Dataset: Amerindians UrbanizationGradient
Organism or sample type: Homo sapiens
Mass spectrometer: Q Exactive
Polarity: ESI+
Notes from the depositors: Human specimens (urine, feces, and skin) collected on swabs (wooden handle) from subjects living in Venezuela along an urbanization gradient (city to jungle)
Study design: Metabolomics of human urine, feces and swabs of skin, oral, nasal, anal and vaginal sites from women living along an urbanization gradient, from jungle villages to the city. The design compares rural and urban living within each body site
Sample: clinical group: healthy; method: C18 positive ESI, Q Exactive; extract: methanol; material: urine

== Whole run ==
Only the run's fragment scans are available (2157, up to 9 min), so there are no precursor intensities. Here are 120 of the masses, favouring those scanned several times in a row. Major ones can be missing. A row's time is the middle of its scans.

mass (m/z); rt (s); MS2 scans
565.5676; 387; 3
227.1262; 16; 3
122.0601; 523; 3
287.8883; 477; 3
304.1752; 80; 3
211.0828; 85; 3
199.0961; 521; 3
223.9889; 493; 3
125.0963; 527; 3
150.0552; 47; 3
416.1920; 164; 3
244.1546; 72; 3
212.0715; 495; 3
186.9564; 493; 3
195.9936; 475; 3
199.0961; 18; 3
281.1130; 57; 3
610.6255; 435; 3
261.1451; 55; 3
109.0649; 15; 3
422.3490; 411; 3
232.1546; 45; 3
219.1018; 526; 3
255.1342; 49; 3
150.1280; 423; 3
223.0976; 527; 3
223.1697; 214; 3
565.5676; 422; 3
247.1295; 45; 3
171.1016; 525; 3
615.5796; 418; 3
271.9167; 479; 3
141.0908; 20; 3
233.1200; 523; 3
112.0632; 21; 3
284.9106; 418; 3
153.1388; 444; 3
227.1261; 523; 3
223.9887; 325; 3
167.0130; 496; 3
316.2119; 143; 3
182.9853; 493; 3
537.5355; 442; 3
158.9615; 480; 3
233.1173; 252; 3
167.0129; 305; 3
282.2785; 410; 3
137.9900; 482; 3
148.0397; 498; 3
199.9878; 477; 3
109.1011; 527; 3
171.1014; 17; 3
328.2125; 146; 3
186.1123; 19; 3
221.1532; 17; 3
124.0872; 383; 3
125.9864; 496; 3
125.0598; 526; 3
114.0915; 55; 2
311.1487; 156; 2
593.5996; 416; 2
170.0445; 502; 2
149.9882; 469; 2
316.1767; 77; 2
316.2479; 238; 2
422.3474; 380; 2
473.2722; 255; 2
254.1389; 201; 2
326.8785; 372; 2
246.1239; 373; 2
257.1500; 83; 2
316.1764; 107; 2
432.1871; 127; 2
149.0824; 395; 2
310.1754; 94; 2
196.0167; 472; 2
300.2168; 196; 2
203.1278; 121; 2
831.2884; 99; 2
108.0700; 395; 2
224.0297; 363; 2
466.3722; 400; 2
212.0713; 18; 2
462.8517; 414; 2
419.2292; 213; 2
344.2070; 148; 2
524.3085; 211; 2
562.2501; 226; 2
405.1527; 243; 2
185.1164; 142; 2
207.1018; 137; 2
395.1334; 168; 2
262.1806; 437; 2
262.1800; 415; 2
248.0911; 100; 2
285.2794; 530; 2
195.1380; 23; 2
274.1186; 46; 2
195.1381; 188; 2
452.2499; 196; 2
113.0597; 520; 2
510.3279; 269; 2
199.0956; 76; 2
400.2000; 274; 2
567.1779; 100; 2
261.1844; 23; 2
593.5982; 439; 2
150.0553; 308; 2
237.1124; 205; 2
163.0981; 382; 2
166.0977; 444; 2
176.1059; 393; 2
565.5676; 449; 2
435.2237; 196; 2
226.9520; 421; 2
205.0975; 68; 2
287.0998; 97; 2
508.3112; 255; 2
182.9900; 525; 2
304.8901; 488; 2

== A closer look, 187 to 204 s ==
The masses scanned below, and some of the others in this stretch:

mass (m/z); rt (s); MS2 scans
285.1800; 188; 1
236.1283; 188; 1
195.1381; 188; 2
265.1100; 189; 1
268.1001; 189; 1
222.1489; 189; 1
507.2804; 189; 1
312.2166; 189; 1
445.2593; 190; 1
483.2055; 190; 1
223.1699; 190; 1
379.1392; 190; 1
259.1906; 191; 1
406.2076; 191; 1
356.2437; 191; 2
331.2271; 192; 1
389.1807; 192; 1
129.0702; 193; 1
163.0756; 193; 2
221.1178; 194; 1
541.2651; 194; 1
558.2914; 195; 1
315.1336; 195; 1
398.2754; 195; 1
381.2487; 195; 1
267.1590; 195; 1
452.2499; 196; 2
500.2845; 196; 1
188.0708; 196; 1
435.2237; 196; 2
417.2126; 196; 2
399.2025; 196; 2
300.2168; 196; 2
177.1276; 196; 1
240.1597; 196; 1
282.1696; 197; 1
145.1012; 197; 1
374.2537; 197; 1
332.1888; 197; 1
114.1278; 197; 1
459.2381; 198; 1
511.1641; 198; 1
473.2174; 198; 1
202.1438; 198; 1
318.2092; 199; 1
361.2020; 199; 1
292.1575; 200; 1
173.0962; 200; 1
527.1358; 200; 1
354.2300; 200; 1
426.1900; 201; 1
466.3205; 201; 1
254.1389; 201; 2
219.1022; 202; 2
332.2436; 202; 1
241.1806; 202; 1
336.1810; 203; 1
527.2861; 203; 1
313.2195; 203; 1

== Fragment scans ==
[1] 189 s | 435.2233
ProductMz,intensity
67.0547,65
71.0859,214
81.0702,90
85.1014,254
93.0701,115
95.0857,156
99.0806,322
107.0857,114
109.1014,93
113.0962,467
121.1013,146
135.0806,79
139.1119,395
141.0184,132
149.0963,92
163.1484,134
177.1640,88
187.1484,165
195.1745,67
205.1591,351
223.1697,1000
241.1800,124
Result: Ion C20H35O10+, likely [M+H]+ of C20H34O10; structure open. Likely class: Fatty Acyls.
Peaks:
- 67.0547: C5H7+
- 71.0859: C5H11+
- 81.0702: C6H9+
- 85.1014: C6H13+
- 93.0701: C7H9+
- 95.0857: C7H11+
- 99.0806: C6H11O+
- 107.0857: C8H11+
- 109.1014: C8H13+
- 113.0962: C7H13O+
- 121.1013: C9H13+
- 135.0806: C9H11O+
- 139.1119: C9H15O+
- 141.0184: C6H5O4+
- 149.0963: C10H13O+
- 163.1484: C12H19+
- 177.1640: C13H21+
- 187.1484: C14H19+
- 195.1745: C13H23O+
- 205.1591: C14H21O+
- 223.1697: C14H23O2+
- 241.1800: C14H25O3+

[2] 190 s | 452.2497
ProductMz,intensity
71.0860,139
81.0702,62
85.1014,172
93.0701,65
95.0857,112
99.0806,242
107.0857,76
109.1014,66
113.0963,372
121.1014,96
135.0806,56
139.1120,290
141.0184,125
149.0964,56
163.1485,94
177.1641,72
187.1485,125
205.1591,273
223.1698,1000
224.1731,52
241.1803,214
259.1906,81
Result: Appears at about the same time as scan 1, and together they fit one molecule, C20H34O10, as [M+H]+ there and [M+NH4]+ here. So this ion is probably C20H38NO10+.
Peaks:
- 71.0860: C5H11+
- 81.0702: C6H9+
- 85.1014: C6H13+
- 93.0701: C7H9+
- 95.0857: C7H11+
- 99.0806: C6H11O+
- 107.0857: C8H11+
- 109.1014: C8H13+
- 113.0963: C7H13O+
- 121.1014: C9H13+
- 135.0806: C9H11O+
- 139.1120: C9H15O+
- 141.0184: C6H5O4+
- 149.0964: C10H13O+
- 163.1485: C12H19+
- 177.1641: C13H21+
- 187.1485: C14H19+
- 205.1591: C14H21O+
- 223.1698: C14H23O2+
- 241.1803: C14H25O3+
- 259.1906: C14H27O4+

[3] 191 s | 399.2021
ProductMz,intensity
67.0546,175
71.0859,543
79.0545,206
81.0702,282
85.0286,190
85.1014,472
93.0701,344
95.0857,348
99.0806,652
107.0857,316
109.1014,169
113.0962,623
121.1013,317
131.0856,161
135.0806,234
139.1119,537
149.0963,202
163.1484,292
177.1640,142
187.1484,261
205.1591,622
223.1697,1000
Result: Elutes with scan 1, and the two masses fit one molecule, C20H34O10, as [M+H]+ there and [M+H-2H2O]+ here. So this ion is probably C20H31O8+.
Peaks:
- 67.0546: C5H7+
- 71.0859: C5H11+
- 79.0545: C6H7+
- 81.0702: C6H9+
- 85.0286: C4H5O2+
- 85.1014: C6H13+
- 93.0701: C7H9+
- 95.0857: C7H11+
- 99.0806: C6H11O+
- 107.0857: C8H11+
- 109.1014: C8H13+
- 113.0962: C7H13O+
- 121.1013: C9H13+
- 131.0856: C10H11+
- 135.0806: C9H11O+
- 139.1119: C9H15O+
- 149.0963: C10H13O+
- 163.1484: C12H19+
- 177.1640: C13H21+
- 187.1484: C14H19+
- 205.1591: C14H21O+
- 223.1697: C14H23O2+

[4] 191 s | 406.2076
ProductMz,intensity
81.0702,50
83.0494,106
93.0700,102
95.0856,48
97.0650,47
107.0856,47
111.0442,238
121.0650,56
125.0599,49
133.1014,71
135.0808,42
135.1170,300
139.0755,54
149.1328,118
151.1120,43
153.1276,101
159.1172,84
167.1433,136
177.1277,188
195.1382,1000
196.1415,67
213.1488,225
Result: Ion C18H32NO9+, likely [M+NH4]+ of C18H28O9; structure open.
Peaks:
- 81.0702: C6H9+
- 83.0494: C5H7O+
- 93.0700: C7H9+
- 95.0856: C7H11+
- 97.0650: C6H9O+
- 107.0856: C8H11+
- 111.0442: C6H7O2+
- 121.0650: C8H9O+
- 125.0599: C7H9O2+
- 133.1014: C10H13+
- 135.0808: C9H11O+
- 135.1170: C10H15+
- 139.0755: C8H11O2+
- 149.1328: C11H17+
- 151.1120: C10H15O+
- 153.1276: C10H17O+
- 159.1172: C12H15+
- 167.1433: C11H19O+
- 177.1277: C12H17O+
- 195.1382: C12H19O2+
- 213.1488: C12H21O3+

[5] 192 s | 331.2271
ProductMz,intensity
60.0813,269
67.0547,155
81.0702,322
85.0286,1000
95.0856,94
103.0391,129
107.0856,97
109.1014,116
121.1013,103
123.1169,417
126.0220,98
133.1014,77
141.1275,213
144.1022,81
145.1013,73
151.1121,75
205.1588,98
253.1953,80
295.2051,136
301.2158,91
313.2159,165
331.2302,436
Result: Ion formula C21H31O3+; adduct and structure open. May be an in-source fragment.
Peaks:
- 67.0547: C5H7+
- 81.0702: C6H9+
- 85.0286: C4H5O2+
- 95.0856: C7H11+
- 103.0391: C4H7O3+
- 107.0856: C8H11+
- 109.1014: C8H13+
- 121.1013: C9H13+
- 123.1169: C9H15+
- 133.1014: C10H13+
- 141.1275: C9H17O+
- 145.1013: C11H13+
- 151.1121: C10H15O+
- 205.1588: C14H21O+
- 253.1953: C19H25+
- 295.2051: C21H27O+
- 301.2158: C20H29O2+
- 313.2159: C21H29O2+
- 331.2302: precursor

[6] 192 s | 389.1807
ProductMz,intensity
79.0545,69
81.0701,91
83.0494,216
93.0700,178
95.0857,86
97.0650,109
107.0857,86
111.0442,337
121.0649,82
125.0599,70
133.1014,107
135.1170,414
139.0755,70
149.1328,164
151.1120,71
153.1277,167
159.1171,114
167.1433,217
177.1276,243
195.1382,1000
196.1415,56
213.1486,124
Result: Elutes with scan 4, and the two masses fit one molecule, C18H28O9, as [M+NH4]+ there and [M+H]+ here. The ion is then C18H29O9+.
Peaks:
- 79.0545: C6H7+
- 81.0701: C6H9+
- 83.0494: C5H7O+
- 93.0700: C7H9+
- 95.0857: C7H11+
- 97.0650: C6H9O+
- 107.0857: C8H11+
- 111.0442: C6H7O2+
- 121.0649: C8H9O+
- 125.0599: C7H9O2+
- 133.1014: C10H13+
- 135.1170: C10H15+
- 139.0755: C8H11O2+
- 149.1328: C11H17+
- 151.1120: C10H15O+
- 153.1277: C10H17O+
- 159.1171: C12H15+
- 167.1433: C11H19O+
- 177.1276: C12H17O+
- 195.1382: C12H19O2+
- 213.1486: C12H21O3+

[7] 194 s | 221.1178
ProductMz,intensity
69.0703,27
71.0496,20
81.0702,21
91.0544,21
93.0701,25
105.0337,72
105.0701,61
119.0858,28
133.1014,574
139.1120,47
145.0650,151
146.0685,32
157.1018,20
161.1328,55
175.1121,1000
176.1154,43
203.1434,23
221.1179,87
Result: Ion C13H17O3+, likely [M+H]+ of C13H16O3; structure open.
Peaks:
- 105.0337: C7H5O+
- 105.0701: C8H9+
- 133.1014: C10H13+
- 139.1120: C9H15O+
- 145.0650: C10H9O+
- 175.1121: C12H15O+
- 221.1179: precursor

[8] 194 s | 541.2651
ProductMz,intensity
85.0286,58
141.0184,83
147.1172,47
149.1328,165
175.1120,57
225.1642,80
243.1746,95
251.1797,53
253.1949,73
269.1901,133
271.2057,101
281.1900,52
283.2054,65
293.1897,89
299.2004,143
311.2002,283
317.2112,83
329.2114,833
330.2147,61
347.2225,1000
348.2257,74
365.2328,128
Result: [M+H]+ of C27H40O11; a weak lead is CC12CCC(OC3OC(C(=O)O)C(O)C(O)C3O)CC1CCC1C2C(=O)CC2(C)C1CCC2(O)C(=O)CO or something close to it. Likely class: Steroids and steroid derivatives.
Possible structures for C27H40O11 [M+H]+ (probability):
- CC12CCC(OC3OC(C(=O)O)C(O)C(O)C3O)CC1CCC1C2C(=O)CC2(C)C1CCC2(O)C(=O)CO: 33%
- CC12CCC(O)CC1CCC1C2C(=O)CC2(C)C1CCC2(O)C(=O)COC1OC(C(=O)O)C(O)C(O)C1O: 23%
- none of these: 44%
Peaks:
- 85.0286: C4H5O2+
- 141.0184: C6H5O4+
- 147.1172: C11H15+
- 149.1328: C11H17+
- 175.1120: C12H15O+
- 225.1642: C17H21+
- 243.1746: C17H23O+
- 251.1797: C19H23+
- 253.1949: C19H25+
- 269.1901: C19H25O+
- 271.2057: C19H27O+
- 281.1900: C20H25O+
- 283.2054: C20H27O+
- 293.1897: C21H25O+
- 299.2004: C20H27O2+
- 311.2002: C21H27O2+
- 317.2112: C20H29O3+
- 329.2114: C21H29O3+
- 347.2225: C21H31O4+
- 365.2328: C21H33O5+

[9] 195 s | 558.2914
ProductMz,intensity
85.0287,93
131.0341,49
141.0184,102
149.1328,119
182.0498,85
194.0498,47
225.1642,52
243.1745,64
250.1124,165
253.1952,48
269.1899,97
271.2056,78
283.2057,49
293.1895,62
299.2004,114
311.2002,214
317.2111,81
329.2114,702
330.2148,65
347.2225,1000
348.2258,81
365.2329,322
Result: Appears at about the same time as scan 8, and the two masses fit one molecule, C27H40O11, as [M+H]+ there and [M+NH4]+ here. That would make the ion C27H44NO11+.
Possible structures for C27H40O11 [M+NH4]+ (probability):
- CC12CCC(OC3OC(C(=O)O)C(O)C(O)C3O)CC1CCC1C2C(=O)CC2(C)C1CCC2(O)C(=O)CO: 30%
- CC12CCC(O)CC1CCC1C2C(=O)CC2(C)C1CCC2(O)C(=O)COC1OC(C(=O)O)C(O)C(O)C1O: 19%
- none of these: 51%
Peaks:
- 85.0287: C4H5O2+
- 131.0341: C5H7O4+
- 141.0184: C6H5O4+
- 149.1328: C11H17+
- 225.1642: C17H21+
- 243.1745: C17H23O+
- 253.1952: C19H25+
- 269.1899: C19H25O+
- 271.2056: C19H27O+
- 283.2057: C20H27O+
- 293.1895: C21H25O+
- 299.2004: C20H27O2+
- 317.2111: C20H29O3+
- 329.2114: C21H29O3+
- 347.2225: C21H31O4+
- 365.2329: C21H33O5+

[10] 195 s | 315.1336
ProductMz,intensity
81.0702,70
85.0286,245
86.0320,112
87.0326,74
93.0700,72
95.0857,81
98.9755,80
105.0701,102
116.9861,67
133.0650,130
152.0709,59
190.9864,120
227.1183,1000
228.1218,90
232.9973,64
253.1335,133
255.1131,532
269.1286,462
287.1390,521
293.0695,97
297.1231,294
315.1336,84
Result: Ion C17H19N2O4+, likely [M+H]+ of C17H18N2O4; structure open.
Possible structures for C17H18N2O4 [M+H]+ (probability):
- C=CC1=C(C)C(=O)NC1=Cc1[nH]c(C=O)c(CCC(=O)O)c1C: 27%
- C=CC1=C(C)C(=Cc2[nH]c(C=O)c(CCC(=O)O)c2C)NC1=O: 6%
- none of these: 67%
Peaks:
- 81.0702: C6H9+
- 85.0286: C4H5O2+
- 93.0700: C7H9+
- 95.0857: C7H11+
- 105.0701: C8H9+
- 133.0650: C9H9O+
- 152.0709: C8H10NO2+
- 227.1183: C14H15N2O+
- 253.1335: C16H17N2O+
- 255.1131: C15H15N2O2+
- 269.1286: C16H17N2O2+
- 287.1390: C16H19N2O3+
- 297.1231: C17H17N2O3+
- 315.1336: precursor

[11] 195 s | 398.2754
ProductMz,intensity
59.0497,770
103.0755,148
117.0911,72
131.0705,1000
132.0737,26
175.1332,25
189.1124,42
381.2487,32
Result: Ion C18H40NO8+, likely [M+NH4]+ of C18H36O8; structure open. Likely class: Organooxygen compounds.
Possible structures for C18H36O8 [M+NH4]+ (probability):
- CC(O)COC(C)COC(C)COC(C)COC(C)COC(C)C(=O)O (in silico): 20%
- CC(O)COC(C)COC(C)COC(C)C(=O)OC(C)COC(C)CO: 3%
- none of these: 77%
Peaks:
- 59.0497: C3H7O+
- 103.0755: C5H11O2+
- 117.0911: C6H13O2+
- 131.0705: C6H11O3+
- 189.1124: C9H17O4+

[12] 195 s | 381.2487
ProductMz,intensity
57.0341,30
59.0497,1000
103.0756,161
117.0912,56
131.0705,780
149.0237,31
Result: Comes out with scan 11, and together they fit one molecule, C18H36O8, as [M+NH4]+ there and [M+H]+ here. So this ion is probably C18H37O8+.
Possible structures for C18H36O8 [M+H]+ (probability):
- CC(O)COC(C)COC(C)COC(C)COC(C)COC(C)C(=O)O (in silico): 18%
- CC(O)COC(C)COC(C)COC(C)C(=O)OC(C)COC(C)CO: 5%
- CC(O)COC(C)COC(C)COC(C)COC(C)COCCC(=O)O: 3%
- none of these: 74%
Peaks:
- 59.0497: C3H7O+
- 103.0756: C5H11O2+
- 117.0912: C6H13O2+
- 131.0705: C6H11O3+

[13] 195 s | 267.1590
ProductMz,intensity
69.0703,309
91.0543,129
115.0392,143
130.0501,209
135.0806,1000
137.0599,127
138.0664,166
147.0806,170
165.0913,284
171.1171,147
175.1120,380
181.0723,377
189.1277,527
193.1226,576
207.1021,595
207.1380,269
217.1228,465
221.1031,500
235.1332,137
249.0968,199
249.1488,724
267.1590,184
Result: Ion formula C15H23O4+; adduct and structure open.
Peaks:
- 69.0703: C5H9+
- 91.0543: C7H7+
- 115.0392: C5H7O3+
- 135.0806: C9H11O+
- 137.0599: C8H9O2+
- 147.0806: C10H11O+
- 165.0913: C10H13O2+
- 171.1171: C13H15+
- 175.1120: C12H15O+
- 189.1277: C13H17O+
- 193.1226: C12H17O2+
- 207.1021: C12H15O3+
- 207.1380: C13H19O2+
- 217.1228: C14H17O2+
- 235.1332: C14H19O3+
- 249.1488: C15H21O3+
- 267.1590: precursor

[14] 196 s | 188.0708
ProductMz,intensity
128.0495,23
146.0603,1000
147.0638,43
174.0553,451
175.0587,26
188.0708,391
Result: Ion formula C11H10NO2+; adduct and structure open.
Peaks:
- 146.0603: C9H8NO+
- 174.0553: C10H8NO2+
- 188.0708: precursor

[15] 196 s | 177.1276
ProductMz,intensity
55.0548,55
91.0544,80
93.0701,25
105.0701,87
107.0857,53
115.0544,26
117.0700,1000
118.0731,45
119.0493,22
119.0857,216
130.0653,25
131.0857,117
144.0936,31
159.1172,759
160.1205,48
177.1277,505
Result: Ion formula C12H17O+; adduct and structure open. May be an in-source fragment.
Peaks:
- 55.0548: C4H7+
- 91.0544: C7H7+
- 105.0701: C8H9+
- 107.0857: C8H11+
- 117.0700: C9H9+
- 119.0857: C9H11+
- 131.0857: C10H11+
- 159.1172: C12H15+
- 177.1277: precursor

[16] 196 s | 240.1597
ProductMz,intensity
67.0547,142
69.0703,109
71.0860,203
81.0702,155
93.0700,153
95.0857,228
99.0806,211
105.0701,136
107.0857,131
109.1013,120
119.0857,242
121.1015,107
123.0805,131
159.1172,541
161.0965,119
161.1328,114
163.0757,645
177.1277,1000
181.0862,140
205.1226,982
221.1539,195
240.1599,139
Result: Ion C13H22NO3+, likely [M+NH4]+ of C13H18O3; structure open.
Possible structures for C13H18O3 [M+NH4]+ (probability):
- 2-Hydroxyibuprofen, CC(C(=O)O)c1ccc(CC(C)(C)O)cc1: 23%
- 1-Hydroxyibuprofen, CC(C(=O)O)c1ccc(C(O)C(C)C)cc1: 12%
- none of these: 65%
Peaks:
- 67.0547: C5H7+
- 69.0703: C5H9+
- 71.0860: C5H11+
- 81.0702: C6H9+
- 93.0700: C7H9+
- 95.0857: C7H11+
- 99.0806: C6H11O+
- 105.0701: C8H9+
- 107.0857: C8H11+
- 109.1013: C8H13+
- 119.0857: C9H11+
- 121.1015: C9H13+
- 123.0805: C8H11O+
- 159.1172: C12H15+
- 161.0965: C11H13O+
- 161.1328: C12H17+
- 163.0757: C10H11O2+
- 177.1277: C12H17O+
- 181.0862: C10H13O3+
- 205.1226: C13H17O2+
- 240.1599: precursor

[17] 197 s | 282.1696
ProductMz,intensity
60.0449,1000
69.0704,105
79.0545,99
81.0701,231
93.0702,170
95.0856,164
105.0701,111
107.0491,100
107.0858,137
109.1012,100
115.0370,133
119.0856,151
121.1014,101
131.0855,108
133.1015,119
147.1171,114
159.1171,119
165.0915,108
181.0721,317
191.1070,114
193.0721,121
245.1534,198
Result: Ion formula C15H24NO4+; adduct and structure open.
Peaks:
- 69.0704: C5H9+
- 79.0545: C6H7+
- 81.0701: C6H9+
- 93.0702: C7H9+
- 95.0856: C7H11+
- 105.0701: C8H9+
- 107.0491: C7H7O+
- 107.0858: C8H11+
- 109.1012: C8H13+
- 119.0856: C9H11+
- 121.1014: C9H13+
- 131.0855: C10H11+
- 133.1015: C10H13+
- 147.1171: C11H15+
- 159.1171: C12H15+
- 165.0915: C10H13O2+
- 191.1070: C12H15O2+

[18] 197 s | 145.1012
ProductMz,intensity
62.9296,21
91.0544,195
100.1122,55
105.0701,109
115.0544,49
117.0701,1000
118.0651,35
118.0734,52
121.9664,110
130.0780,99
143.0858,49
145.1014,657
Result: Ion formula C11H13+; adduct and structure open.
Peaks:
- 91.0544: C7H7+
- 105.0701: C8H9+
- 115.0544: C9H7+
- 117.0701: C9H9+
- 145.1014: precursor

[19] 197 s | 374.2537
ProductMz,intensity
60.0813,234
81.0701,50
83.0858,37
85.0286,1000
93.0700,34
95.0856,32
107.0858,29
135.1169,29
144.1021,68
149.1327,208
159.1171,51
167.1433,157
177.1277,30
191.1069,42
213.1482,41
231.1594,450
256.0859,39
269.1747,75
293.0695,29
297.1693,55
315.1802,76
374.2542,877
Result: Level 3: CAR 12:1;O2 | C19H35NO6 | [M+H]+.
Peaks:
- 60.0813: C3H10N+
- 81.0701: C6H9+
- 85.0286: C4H5O2+
- 144.1021: C7H14NO2+
- 149.1327: C11H17+
- 159.1171: C12H15+
- 167.1433: C11H19O+
- 191.1069: C12H15O2+
- 213.1482: C12H21O3+
- 231.1594: C12H23O4+
- 269.1747: C15H25O4+
- 297.1693: C16H25O5+
- 315.1802: C16H27O6+
- 374.2542: precursor

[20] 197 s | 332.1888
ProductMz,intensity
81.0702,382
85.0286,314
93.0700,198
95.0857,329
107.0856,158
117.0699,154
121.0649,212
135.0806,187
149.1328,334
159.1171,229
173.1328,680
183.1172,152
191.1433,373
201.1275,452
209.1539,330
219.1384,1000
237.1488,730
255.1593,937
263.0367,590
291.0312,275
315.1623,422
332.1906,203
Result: Ion formula C16H30NO4S+; adduct and structure open.
Peaks:
- 81.0702: C6H9+
- 85.0286: C4H5O2+
- 93.0700: C7H9+
- 95.0857: C7H11+
- 107.0856: C8H11+
- 117.0699: C9H9+
- 121.0649: C8H9O+
- 135.0806: C9H11O+
- 149.1328: C11H17+
- 159.1171: C12H15+
- 173.1328: C13H17+
- 183.1172: C14H15+
- 191.1433: C13H19O+
- 201.1275: C14H17O+
- 209.1539: C13H21O2+
- 219.1384: C14H19O2+
- 237.1488: C14H21O3+
- 255.1593: C14H23O4+
- 315.1623: C16H27O4S+
- 332.1906: precursor

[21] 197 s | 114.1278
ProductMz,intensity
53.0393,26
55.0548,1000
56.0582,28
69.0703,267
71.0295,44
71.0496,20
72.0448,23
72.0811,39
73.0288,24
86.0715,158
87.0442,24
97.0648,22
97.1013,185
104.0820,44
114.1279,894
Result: Ion formula C7H16N+; adduct and structure open. May be an in-source fragment.
Peaks:
- 55.0548: C4H7+
- 69.0703: C5H9+
- 97.1013: C7H13+
- 114.1279: precursor

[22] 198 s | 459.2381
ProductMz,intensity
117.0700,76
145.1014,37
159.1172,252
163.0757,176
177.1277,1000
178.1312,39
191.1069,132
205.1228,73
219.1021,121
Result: Best ion formula, uncertain: C26H35O7+.
Peaks:
- 117.0700: C9H9+
- 159.1172: C12H15+
- 163.0757: C10H11O2+
- 177.1277: C12H17O+
- 191.1069: C12H15O2+
- 205.1228: C13H17O2+
- 219.1021: C13H15O3+

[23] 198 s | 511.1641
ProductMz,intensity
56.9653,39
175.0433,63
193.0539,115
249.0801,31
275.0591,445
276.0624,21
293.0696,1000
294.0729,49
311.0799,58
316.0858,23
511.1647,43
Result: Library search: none. Ranked ion formulas (unconfirmed): C24H33O8P2+ 0.11.

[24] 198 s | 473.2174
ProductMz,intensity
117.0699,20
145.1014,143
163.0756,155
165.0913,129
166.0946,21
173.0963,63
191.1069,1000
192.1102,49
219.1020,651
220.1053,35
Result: Ion formula C26H33O8+; adduct and structure open. Likely class: Phenylpropanoic acids.
Peaks:
- 145.1014: C11H13+
- 163.0756: C10H11O2+
- 165.0913: C10H13O2+
- 173.0963: C12H13O+
- 191.1069: C12H15O2+
- 219.1020: C13H15O3+

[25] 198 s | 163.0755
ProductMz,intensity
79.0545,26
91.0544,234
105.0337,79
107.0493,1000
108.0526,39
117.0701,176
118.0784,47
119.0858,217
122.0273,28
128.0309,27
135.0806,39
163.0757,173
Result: Ion formula C10H11O2+; adduct and structure open. May be an in-source fragment.
Peaks:
- 91.0544: C7H7+
- 105.0337: C7H5O+
- 107.0493: C7H7O+
- 117.0701: C9H9+
- 119.0858: C9H11+
- 163.0757: precursor

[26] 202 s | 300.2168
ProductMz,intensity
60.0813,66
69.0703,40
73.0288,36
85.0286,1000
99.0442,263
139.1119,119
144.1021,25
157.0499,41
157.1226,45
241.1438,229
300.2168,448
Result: Level 3: CAR 9:1 | C16H29NO4 | [M+H]+.
Peaks:
- 60.0813: C3H10N+
- 69.0703: C5H9+
- 85.0286: C4H5O2+
- 99.0442: C5H7O2+
- 139.1119: C9H15O+
- 157.0499: C7H9O4+
- 157.1226: C9H17O2+
- 241.1438: C13H21O4+
- 300.2168: precursor

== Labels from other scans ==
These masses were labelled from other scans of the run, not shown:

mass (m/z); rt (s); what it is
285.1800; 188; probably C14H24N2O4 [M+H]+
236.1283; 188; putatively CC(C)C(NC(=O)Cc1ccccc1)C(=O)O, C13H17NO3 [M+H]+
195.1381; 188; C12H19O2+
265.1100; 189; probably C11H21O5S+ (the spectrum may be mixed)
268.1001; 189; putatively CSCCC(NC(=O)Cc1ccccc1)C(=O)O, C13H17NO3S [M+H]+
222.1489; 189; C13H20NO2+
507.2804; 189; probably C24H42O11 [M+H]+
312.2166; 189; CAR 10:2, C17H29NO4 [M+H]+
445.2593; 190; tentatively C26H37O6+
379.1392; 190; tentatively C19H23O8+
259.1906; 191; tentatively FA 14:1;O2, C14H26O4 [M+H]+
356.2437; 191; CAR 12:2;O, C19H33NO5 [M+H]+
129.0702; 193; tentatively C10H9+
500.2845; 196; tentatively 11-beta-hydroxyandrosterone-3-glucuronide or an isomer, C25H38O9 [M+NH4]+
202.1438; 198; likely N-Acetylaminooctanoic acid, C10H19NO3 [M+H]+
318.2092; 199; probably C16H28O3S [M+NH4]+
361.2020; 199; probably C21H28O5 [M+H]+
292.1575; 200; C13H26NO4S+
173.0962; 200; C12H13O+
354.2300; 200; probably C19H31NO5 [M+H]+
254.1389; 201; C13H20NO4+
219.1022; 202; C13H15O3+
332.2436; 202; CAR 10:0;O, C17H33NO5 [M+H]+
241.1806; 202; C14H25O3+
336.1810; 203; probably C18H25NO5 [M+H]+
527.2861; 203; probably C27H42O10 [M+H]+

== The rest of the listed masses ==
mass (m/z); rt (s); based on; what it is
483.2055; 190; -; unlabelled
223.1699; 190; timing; probably [M+H-2H2O]+ of the molecule that gives 259.1906 (tentatively FA 14:1;O2)
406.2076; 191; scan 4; probably C18H28O9 [M+NH4]+
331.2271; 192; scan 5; C21H31O3+
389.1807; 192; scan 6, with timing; probably [M+H]+ of the molecule that gives 406.2076 (C18H28O9)
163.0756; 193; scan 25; C10H11O2+
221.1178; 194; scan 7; probably C13H16O3 [M+H]+
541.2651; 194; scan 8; tentatively CC12CCC(OC3OC(C(=O)O)C(O)C(O)C3O)CC1CCC1C2C(=O)CC2(C)C1CCC2(O)C(=O)CO or an isomer, C27H40O11 [M+H]+
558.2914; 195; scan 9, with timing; probably [M+NH4]+ of the molecule that gives 541.2651 (C27H40O11)
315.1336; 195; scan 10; probably C17H18N2O4 [M+H]+
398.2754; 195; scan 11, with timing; probably [M+NH4]+ of the molecule that gives 381.2487 (C18H36O8)
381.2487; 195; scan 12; probably C18H36O8 [M+H]+
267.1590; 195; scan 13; C15H23O4+
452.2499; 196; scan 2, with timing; probably [M+NH4]+ of the molecule that gives 435.2237 (C20H34O10)
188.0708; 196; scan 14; C11H10NO2+
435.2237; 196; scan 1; probably C20H34O10 [M+H]+
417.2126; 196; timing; probably [M+H-H2O]+ of the molecule that gives 435.2237 (C20H34O10)
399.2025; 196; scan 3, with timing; probably [M+H-2H2O]+ of the molecule that gives 435.2237 (C20H34O10)
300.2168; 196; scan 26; CAR 9:1, C16H29NO4 [M+H]+
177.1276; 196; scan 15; C12H17O+
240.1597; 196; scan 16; probably C13H18O3 [M+NH4]+
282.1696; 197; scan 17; C15H24NO4+
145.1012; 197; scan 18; C11H13+
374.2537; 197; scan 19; CAR 12:1;O2, C19H35NO6 [M+H]+
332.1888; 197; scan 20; C16H30NO4S+
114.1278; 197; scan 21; C7H16N+
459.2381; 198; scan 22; tentatively C26H35O7+
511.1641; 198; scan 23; unlabelled
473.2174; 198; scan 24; C26H33O8+
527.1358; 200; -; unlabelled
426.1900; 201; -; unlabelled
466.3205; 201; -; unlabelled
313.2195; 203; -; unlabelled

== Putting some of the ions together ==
- At 191 s, 2 masses probably come from one molecule, tentatively FA 14:1;O2 (C14H26O4): 259.1906 [M+H]+ and 223.1699 [M+H-2H2O]+.
- At 191 s, 2 masses probably come from one molecule, C18H28O9: 406.2076 [M+NH4]+ and 389.1807 [M+H]+.
- At 194 s, 2 masses probably come from one molecule, tentatively CC12CCC(OC3OC(C(=O)O)C(O)C(O)C3O)CC1CCC1C2C(=O)CC2(C)C1CCC2(O)C(=O)CO or an isomer (C27H40O11): 541.2651 [M+H]+ and 558.2914 [M+NH4]+.
- At 195 s, 2 masses probably come from one molecule, C18H36O8: 381.2487 [M+H]+ and 398.2754 [M+NH4]+.
- At 196 s, 4 masses probably come from one molecule, C20H34O10: 435.2237 [M+H]+, 452.2499 [M+NH4]+, 417.2126 [M+H-H2O]+ and 399.2025 [M+H-2H2O]+.